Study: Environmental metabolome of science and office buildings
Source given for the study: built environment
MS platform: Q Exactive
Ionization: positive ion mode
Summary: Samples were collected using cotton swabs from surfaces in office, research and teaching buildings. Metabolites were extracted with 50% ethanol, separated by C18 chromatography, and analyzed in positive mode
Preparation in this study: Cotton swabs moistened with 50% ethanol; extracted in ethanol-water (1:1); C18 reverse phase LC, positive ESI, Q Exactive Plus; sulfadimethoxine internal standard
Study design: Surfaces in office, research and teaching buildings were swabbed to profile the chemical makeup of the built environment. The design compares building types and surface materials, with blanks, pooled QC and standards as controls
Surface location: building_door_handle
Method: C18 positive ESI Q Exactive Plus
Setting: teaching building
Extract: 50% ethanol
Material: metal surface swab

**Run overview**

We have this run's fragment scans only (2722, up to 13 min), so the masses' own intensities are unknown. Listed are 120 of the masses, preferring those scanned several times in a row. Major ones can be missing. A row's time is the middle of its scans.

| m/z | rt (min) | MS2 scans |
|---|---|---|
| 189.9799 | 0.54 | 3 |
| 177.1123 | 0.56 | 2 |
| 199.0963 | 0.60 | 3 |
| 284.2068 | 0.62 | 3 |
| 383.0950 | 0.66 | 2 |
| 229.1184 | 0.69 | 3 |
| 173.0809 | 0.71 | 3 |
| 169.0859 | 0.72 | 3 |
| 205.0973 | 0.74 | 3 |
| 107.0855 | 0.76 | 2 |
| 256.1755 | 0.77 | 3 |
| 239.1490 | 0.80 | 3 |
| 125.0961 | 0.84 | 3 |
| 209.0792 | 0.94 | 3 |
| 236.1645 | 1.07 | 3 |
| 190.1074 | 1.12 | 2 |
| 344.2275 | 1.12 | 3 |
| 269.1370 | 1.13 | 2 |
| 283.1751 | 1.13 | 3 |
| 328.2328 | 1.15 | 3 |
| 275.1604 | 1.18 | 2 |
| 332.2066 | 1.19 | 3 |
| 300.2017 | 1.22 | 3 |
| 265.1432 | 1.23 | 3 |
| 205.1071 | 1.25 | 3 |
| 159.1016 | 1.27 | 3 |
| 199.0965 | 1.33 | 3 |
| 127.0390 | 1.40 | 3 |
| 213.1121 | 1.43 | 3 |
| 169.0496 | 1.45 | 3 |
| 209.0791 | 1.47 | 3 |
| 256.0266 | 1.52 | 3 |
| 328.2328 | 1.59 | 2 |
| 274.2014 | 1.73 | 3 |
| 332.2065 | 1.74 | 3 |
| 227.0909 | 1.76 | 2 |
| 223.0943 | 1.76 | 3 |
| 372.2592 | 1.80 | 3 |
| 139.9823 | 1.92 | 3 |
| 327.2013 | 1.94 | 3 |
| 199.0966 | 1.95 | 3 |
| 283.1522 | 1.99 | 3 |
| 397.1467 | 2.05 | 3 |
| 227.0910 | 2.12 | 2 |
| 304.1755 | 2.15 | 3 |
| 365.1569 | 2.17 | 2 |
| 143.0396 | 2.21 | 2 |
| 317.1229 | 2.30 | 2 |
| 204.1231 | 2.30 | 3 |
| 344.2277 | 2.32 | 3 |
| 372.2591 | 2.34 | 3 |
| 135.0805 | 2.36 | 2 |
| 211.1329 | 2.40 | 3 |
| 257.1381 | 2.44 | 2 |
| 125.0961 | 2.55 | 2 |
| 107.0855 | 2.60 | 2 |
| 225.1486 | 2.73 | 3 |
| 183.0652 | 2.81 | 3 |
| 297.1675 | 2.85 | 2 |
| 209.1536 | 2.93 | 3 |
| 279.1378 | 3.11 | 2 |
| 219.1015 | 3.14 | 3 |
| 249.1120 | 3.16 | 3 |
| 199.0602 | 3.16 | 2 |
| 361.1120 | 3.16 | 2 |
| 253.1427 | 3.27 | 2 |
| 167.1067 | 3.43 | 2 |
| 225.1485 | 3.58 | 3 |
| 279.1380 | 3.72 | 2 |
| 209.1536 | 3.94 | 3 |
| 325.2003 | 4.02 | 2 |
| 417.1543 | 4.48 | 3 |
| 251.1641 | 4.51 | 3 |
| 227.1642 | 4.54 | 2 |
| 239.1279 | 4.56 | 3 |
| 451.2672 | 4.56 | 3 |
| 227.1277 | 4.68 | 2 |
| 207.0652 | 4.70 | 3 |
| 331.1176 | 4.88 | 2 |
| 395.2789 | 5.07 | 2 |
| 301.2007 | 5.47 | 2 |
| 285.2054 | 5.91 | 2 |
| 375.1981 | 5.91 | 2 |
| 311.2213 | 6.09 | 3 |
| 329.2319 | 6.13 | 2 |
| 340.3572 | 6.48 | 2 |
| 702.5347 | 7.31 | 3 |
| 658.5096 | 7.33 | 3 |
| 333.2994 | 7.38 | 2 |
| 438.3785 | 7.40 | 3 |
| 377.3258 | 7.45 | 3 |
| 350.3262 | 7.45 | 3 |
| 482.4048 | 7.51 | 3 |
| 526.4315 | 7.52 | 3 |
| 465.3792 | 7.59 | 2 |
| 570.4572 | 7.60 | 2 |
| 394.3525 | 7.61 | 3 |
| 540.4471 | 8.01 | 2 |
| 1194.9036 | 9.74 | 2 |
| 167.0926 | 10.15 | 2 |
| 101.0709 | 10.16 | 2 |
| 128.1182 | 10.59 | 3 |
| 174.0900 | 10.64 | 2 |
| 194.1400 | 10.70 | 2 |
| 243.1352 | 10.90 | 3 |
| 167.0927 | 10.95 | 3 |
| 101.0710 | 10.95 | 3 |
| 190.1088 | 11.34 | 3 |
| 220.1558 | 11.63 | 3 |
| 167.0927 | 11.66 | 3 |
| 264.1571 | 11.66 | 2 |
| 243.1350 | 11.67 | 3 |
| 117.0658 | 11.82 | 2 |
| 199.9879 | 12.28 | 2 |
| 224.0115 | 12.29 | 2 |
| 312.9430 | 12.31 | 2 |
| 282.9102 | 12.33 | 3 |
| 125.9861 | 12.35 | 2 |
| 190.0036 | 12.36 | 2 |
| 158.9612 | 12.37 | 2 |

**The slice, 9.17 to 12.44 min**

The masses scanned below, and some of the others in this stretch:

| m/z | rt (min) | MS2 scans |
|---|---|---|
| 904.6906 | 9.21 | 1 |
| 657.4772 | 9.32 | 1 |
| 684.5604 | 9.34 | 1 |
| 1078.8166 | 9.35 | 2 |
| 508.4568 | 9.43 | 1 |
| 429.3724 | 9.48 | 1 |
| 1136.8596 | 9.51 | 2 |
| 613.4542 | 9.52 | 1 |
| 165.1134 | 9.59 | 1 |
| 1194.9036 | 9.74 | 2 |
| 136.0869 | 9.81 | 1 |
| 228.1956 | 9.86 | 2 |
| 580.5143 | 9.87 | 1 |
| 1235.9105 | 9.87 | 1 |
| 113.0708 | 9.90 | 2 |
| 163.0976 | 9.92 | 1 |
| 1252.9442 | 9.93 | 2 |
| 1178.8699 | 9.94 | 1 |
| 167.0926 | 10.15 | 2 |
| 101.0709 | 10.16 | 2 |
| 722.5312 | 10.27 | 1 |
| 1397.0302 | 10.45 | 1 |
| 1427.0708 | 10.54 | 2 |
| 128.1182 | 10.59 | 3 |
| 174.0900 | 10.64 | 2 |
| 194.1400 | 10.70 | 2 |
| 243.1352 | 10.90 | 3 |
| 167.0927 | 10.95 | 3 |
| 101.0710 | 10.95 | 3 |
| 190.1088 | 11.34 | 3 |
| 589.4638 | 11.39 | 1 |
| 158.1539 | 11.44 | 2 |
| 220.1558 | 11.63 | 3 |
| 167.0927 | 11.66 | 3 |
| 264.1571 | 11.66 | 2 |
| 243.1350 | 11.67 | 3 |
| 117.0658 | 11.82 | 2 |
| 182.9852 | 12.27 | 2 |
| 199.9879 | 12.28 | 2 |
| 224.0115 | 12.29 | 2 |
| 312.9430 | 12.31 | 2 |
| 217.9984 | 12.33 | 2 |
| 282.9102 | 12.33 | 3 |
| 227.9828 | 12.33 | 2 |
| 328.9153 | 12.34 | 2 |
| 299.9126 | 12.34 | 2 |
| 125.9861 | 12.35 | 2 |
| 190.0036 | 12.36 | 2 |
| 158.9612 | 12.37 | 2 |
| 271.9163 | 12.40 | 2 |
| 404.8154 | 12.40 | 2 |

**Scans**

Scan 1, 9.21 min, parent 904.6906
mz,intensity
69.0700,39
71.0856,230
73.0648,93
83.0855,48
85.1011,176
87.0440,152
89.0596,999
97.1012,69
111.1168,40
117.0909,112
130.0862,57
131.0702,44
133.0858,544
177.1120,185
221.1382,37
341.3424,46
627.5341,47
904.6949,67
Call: Likely formula C46H94O15 ([M+NH4]+, ion C46H98NO15+).
Assigned peaks:
- 71.0856 C5H11+
- 73.0648 C4H9O+
- 83.0855 C6H11+
- 85.1011 C6H13+
- 87.0440 C4H7O2+
- 89.0596 C4H9O2+
- 97.1012 C7H13+
- 117.0909 C6H13O2+
- 131.0702 C6H11O3+
- 133.0858 C6H13O3+
- 177.1120 C8H17O4+
- 341.3424 C22H45O2+
- 904.6949 precursor
Possible structures for C46H94O15 [M+NH4]+ (probability):
- CCCCCCCCCCCCCCCCCCOCCOCCOCCOCCOCCOCCOCCOCCOCCOCCOCCOCCOCCOCCO, p=49%
- something else, p=51%

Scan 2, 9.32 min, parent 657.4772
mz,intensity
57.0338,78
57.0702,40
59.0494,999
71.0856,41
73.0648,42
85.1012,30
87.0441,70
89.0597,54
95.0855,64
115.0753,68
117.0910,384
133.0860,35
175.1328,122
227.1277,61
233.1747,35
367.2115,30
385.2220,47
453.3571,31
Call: PPG (11), CC(O)COC(C)COC(C)COC(C)COC(C)COC(C)COC(C)COC(C)COC(C)COC(C)COC(C)CO or a close isomer (C33H68O12, [M+H]+). Likely class: Organooxygen compounds.
Assigned peaks:
- 57.0338 C3H5O+
- 57.0702 C4H9+
- 59.0494 C3H7O+
- 71.0856 C5H11+
- 73.0648 C4H9O+
- 87.0441 C4H7O2+
- 89.0597 C4H9O2+
- 95.0855 C7H11+
- 115.0753 C6H11O2+
- 117.0910 C6H13O2+
- 175.1328 C9H19O3+
- 227.1277 C12H19O4+
Possible structures for C33H68O12 [M+H]+ (probability):
- PPG (11), CC(O)COC(C)COC(C)COC(C)COC(C)COC(C)COC(C)COC(C)COC(C)COC(C)COC(C)CO, p=44%
- something else, p=56%

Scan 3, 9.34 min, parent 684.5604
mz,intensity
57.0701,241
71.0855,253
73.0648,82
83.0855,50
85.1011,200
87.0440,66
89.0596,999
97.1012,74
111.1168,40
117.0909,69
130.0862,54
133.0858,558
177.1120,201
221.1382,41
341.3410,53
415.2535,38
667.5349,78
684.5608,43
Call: Composition C36H78NO10+; not identified further. Likely class: Organooxygen compounds.
Assigned peaks:
- 57.0701 C4H9+
- 71.0855 C5H11+
- 73.0648 C4H9O+
- 83.0855 C6H11+
- 85.1011 C6H13+
- 87.0440 C4H7O2+
- 97.1012 C7H13+
- 111.1168 C8H15+
- 117.0909 C6H13O2+
- 341.3410 C22H45O2+
- 667.5349 C36H75O10+ (NH3 lost)
- 684.5608 precursor

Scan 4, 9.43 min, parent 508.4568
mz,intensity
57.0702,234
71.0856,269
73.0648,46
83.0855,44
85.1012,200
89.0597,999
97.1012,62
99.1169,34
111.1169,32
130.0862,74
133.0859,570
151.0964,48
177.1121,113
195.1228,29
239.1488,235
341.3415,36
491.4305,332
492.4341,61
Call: Likely formula C28H58O6 ([M+NH4]+, ion C28H62NO6+). Likely class: Organooxygen compounds.
Assigned peaks:
- 57.0702 C4H9+
- 71.0856 C5H11+
- 73.0648 C4H9O+
- 83.0855 C6H11+
- 85.1012 C6H13+
- 97.1012 C7H13+
- 151.0964 C6H15O4+
- 239.1488 C10H23O6+
- 491.4305 C28H59O6+ (NH3 lost)
Possible structures for C28H58O6 [M+NH4]+ (probability):
- 2-[2-[2-[2-(2-octadecoxyethoxy)ethoxy]ethoxy]ethoxy]ethanol, CCCCCCCCCCCCCCCCCCOCCOCCOCCOCCOCCO, p=49%
- something else, p=51%

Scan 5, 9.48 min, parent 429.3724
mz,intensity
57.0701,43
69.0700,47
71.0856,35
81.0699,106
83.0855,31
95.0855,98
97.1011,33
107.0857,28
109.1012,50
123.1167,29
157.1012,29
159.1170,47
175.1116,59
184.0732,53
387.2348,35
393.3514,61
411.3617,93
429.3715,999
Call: Precursor ion composition C29H49O2+; no structure assigned.
Assigned peaks:
- 57.0701 C4H9+
- 69.0700 C5H9+
- 71.0856 C5H11+
- 81.0699 C6H9+
- 83.0855 C6H11+
- 95.0855 C7H11+
- 97.1011 C7H13+
- 107.0857 C8H11+
- 109.1012 C8H13+
- 123.1167 C9H15+
- 157.1012 C12H13+
- 159.1170 C12H15+
- 175.1116 C12H15O+
- 393.3514 C29H45+ (2 H2O lost)
- 411.3617 C29H47O+ (H2O lost)
- 429.3715 precursor

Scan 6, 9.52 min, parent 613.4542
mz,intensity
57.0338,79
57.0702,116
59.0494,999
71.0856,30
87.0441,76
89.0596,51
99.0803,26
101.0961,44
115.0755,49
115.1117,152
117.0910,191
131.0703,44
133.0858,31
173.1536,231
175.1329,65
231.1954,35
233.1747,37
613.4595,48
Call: Low-mass fragments fit 173.1536 C10H21O2+, 117.0910 C6H13O2+, 115.1117 C7H15O+, 89.0596 C4H9O2+, 87.0441 C4H7O2+, 59.0494 C3H7O+, 57.0702 C4H9+, 57.0338 C3H5O+. Tentative formulas, best first: C32H61N4O7+, score 0.15. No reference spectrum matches.

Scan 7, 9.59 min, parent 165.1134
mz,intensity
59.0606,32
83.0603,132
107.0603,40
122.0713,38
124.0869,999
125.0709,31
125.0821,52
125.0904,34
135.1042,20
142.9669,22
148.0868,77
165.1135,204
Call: Composition C8H13N4+; not identified further.
Assigned peaks:
- 83.0603 C4H7N2+ (C4H6N2 lost)
- 124.0869 C6H10N3+ (C2H3N lost)
- 125.0821 C5H9N4+ (C3H4 lost)
- 148.0868 C8H10N3+ (NH3 lost)
- 165.1135 precursor

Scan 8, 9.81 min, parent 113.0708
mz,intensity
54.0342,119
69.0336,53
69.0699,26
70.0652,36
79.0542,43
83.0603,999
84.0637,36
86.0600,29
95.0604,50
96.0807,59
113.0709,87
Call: Likely formula C5H8N2O ([M+H]+, ion C5H9N2O+).
Assigned peaks:
- 54.0342 C3H4N+ (C2H5NO lost)
- 69.0336 C4H5O+ (CH4N2 lost)
- 83.0603 C4H7N2+ (CH2O lost)
- 95.0604 C5H7N2+ (H2O lost)
- 113.0709 precursor
Possible structures for C5H8N2O [M+H]+ (probability):
- 2H-pyrimidin-1-ylmethanol, OCN1C=CC=NC1, p=28%
- something else, p=72%

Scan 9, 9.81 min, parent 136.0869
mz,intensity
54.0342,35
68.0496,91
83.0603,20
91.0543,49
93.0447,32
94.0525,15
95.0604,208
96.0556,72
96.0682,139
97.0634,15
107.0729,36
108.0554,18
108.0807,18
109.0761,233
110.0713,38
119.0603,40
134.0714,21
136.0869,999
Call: Composition C7H10N3+; not identified further.
Assigned peaks:
- 54.0342 C3H4N+ (C4H6N2 lost)
- 68.0496 C4H6N+ (C3H4N2 lost)
- 83.0603 C4H7N2+ (C3H3N lost)
- 93.0447 C5H5N2+ (C2H5N lost)
- 95.0604 C5H7N2+ (C2H3N lost)
- 96.0556 C4H6N3+ (C3H4 lost)
- 108.0554 C5H6N3+ (C2H4 lost)
- 109.0761 C6H9N2+ (HCN lost)
- 110.0713 C5H8N3+ (C2H2 lost)
- 119.0603 C7H7N2+ (NH3 lost)
- 136.0869 precursor

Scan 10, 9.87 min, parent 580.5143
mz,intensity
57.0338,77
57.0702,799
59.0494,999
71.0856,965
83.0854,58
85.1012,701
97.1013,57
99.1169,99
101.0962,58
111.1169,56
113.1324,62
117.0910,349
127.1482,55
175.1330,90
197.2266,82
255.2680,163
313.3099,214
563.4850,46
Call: Likely formula C32H66O7 ([M+NH4]+, ion C32H70NO7+). Likely class: Organooxygen compounds.
Assigned peaks:
- 57.0338 C3H5O+
- 57.0702 C4H9+
- 59.0494 C3H7O+
- 71.0856 C5H11+
- 83.0854 C6H11+
- 85.1012 C6H13+
- 97.1013 C7H13+
- 99.1169 C7H15+
- 101.0962 C6H13O+
- 111.1169 C8H15+
- 113.1324 C8H17+
- 117.0910 C6H13O2+
- 127.1482 C9H19+
- 175.1330 C9H19O3+
- 197.2266 C14H29+
- 255.2680 C17H35O+
- 313.3099 C20H41O2+
Possible structures for C32H66O7 [M+NH4]+ (probability):
- CCCCCCCCCCCCCCOCC(C)OCC(C)OCC(C)OCC(C)OCC(C)OCC(C)O (in silico), p=20%
- something else, p=80%

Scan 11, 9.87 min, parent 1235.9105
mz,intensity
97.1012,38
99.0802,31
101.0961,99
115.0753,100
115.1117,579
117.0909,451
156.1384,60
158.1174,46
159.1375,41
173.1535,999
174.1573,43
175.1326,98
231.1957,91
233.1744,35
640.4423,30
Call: Low-mass fragments fit 173.1535 C10H21O2+, 156.1384 C9H18NO+, 117.0909 C6H13O2+, 115.1117 C7H15O+, 115.0753 C6H11O2+, 101.0961 C6H13O+. No formula scored well. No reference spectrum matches.

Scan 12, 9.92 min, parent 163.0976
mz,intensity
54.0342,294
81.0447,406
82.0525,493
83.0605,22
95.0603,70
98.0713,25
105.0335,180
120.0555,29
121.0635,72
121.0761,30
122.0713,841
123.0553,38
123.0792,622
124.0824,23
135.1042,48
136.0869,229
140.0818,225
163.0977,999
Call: Composition C8H11N4+; not identified further.
Assigned peaks:
- 54.0342 C3H4N+
- 81.0447 C4H5N2+ (C4H6N2 lost)
- 95.0603 C5H7N2+ (C3H4N2 lost)
- 122.0713 C6H8N3+ (C2H3N lost)
- 123.0792 C6H9N3+•
- 136.0869 C7H10N3+ (HCN lost)
- 163.0977 precursor

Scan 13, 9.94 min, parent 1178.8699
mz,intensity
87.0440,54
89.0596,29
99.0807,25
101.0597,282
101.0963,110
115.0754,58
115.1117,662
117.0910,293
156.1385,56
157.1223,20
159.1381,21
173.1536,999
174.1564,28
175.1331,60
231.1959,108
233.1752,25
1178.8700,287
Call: Low-mass fragments fit 173.1536 C10H21O2+, 156.1385 C9H18NO+, 117.0910 C6H13O2+, 115.1117 C7H15O+, 115.0754 C6H11O2+, 101.0963 C6H13O+, 101.0597 C5H9O2+, 87.0440 C4H7O2+. No formula scored well. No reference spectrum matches.

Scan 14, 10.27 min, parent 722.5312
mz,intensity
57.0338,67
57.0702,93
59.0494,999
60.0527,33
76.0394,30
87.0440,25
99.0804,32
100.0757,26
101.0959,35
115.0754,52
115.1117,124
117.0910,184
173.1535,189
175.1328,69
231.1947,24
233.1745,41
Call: Low-mass fragments fit 173.1535 C10H21O2+, 117.0910 C6H13O2+, 115.1117 C7H15O+, 115.0754 C6H11O2+, 59.0494 C3H7O+, 57.0702 C4H9+, 57.0338 C3H5O+. Tentative formulas, best first: C38H77NO9P+, score 0.40; C40H72N3O8+, score 0.15. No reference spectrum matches.

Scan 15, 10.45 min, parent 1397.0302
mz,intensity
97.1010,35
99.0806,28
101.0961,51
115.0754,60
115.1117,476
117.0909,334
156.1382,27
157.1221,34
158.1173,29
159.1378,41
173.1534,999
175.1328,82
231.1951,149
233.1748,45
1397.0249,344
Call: Low-mass fragments fit 173.1534 C10H21O2+, 117.0909 C6H13O2+, 115.1117 C7H15O+, 115.0754 C6H11O2+, 101.0961 C6H13O+. No formula scored well. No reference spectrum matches.

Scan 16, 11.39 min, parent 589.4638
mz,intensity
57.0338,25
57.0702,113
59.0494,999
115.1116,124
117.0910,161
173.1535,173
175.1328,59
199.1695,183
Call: Low-mass fragments fit 173.1535 C10H21O2+, 117.0910 C6H13O2+, 115.1116 C7H15O+, 59.0494 C3H7O+, 57.0702 C4H9+. Tentative formulas, best first: C40H61O3+, score 0.18. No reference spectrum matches.

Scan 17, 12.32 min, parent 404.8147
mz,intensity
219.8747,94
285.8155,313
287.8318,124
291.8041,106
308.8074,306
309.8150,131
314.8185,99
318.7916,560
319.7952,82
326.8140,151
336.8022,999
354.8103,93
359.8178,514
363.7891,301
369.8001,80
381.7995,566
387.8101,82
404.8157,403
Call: Reads as inorganic or metal-containing ion.

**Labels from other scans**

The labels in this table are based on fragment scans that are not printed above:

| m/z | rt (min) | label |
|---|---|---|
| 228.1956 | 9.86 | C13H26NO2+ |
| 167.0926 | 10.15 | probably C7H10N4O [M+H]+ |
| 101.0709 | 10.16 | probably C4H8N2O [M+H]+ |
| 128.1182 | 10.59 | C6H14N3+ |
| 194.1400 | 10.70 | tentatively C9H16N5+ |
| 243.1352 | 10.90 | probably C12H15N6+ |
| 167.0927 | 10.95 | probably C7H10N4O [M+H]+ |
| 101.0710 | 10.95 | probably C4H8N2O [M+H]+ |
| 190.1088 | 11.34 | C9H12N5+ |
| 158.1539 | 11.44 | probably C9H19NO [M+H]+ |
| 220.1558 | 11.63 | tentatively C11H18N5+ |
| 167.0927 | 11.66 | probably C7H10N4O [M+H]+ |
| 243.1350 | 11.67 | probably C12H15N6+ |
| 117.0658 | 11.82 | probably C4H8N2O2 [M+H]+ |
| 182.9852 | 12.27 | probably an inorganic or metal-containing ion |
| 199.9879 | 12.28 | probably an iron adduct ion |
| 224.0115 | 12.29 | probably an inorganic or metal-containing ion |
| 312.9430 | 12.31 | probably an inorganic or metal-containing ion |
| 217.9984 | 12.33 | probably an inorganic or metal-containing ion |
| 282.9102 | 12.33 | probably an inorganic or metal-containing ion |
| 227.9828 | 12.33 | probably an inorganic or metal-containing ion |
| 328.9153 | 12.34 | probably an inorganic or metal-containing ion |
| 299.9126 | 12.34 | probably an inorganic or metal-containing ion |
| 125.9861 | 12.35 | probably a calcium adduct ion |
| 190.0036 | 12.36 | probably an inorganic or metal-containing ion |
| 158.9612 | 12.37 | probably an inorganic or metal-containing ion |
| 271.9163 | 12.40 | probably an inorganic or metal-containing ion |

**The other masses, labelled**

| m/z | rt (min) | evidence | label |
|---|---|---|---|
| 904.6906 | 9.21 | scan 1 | probably C46H94O15 [M+NH4]+, in a PEG-type series, so probably a contaminant |
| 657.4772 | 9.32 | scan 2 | PPG (11) or an isomer, C33H68O12 [M+H]+, usually a lab contaminant |
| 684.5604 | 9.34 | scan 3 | C36H78NO10+, in a PEG-type series, so probably a contaminant |
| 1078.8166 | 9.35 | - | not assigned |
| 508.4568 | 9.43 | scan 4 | probably C28H58O6 [M+NH4]+, in a PEG-type series, so probably a contaminant |
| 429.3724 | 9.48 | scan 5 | C29H49O2+ |
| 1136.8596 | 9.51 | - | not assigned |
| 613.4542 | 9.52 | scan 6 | not assigned |
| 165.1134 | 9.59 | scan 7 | C8H13N4+ |
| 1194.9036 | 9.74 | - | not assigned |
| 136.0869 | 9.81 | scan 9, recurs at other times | C7H10N3+ (perhaps background, or a peak's tail) |
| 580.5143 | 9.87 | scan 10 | probably C32H66O7 [M+NH4]+ |
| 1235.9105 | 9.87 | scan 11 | not assigned |
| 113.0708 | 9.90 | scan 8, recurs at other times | probably C5H8N2O [M+H]+ (perhaps background, or a peak's tail) |
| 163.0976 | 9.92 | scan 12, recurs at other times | C8H11N4+ (perhaps background, or a peak's tail) |
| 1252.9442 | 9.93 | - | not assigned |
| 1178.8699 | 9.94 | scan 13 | not assigned |
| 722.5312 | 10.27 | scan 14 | not assigned |
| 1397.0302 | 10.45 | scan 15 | not assigned |
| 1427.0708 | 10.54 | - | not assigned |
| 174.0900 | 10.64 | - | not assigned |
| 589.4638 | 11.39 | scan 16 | not assigned |
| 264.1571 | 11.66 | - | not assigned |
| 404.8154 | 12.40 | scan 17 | probably an inorganic or metal-containing ion |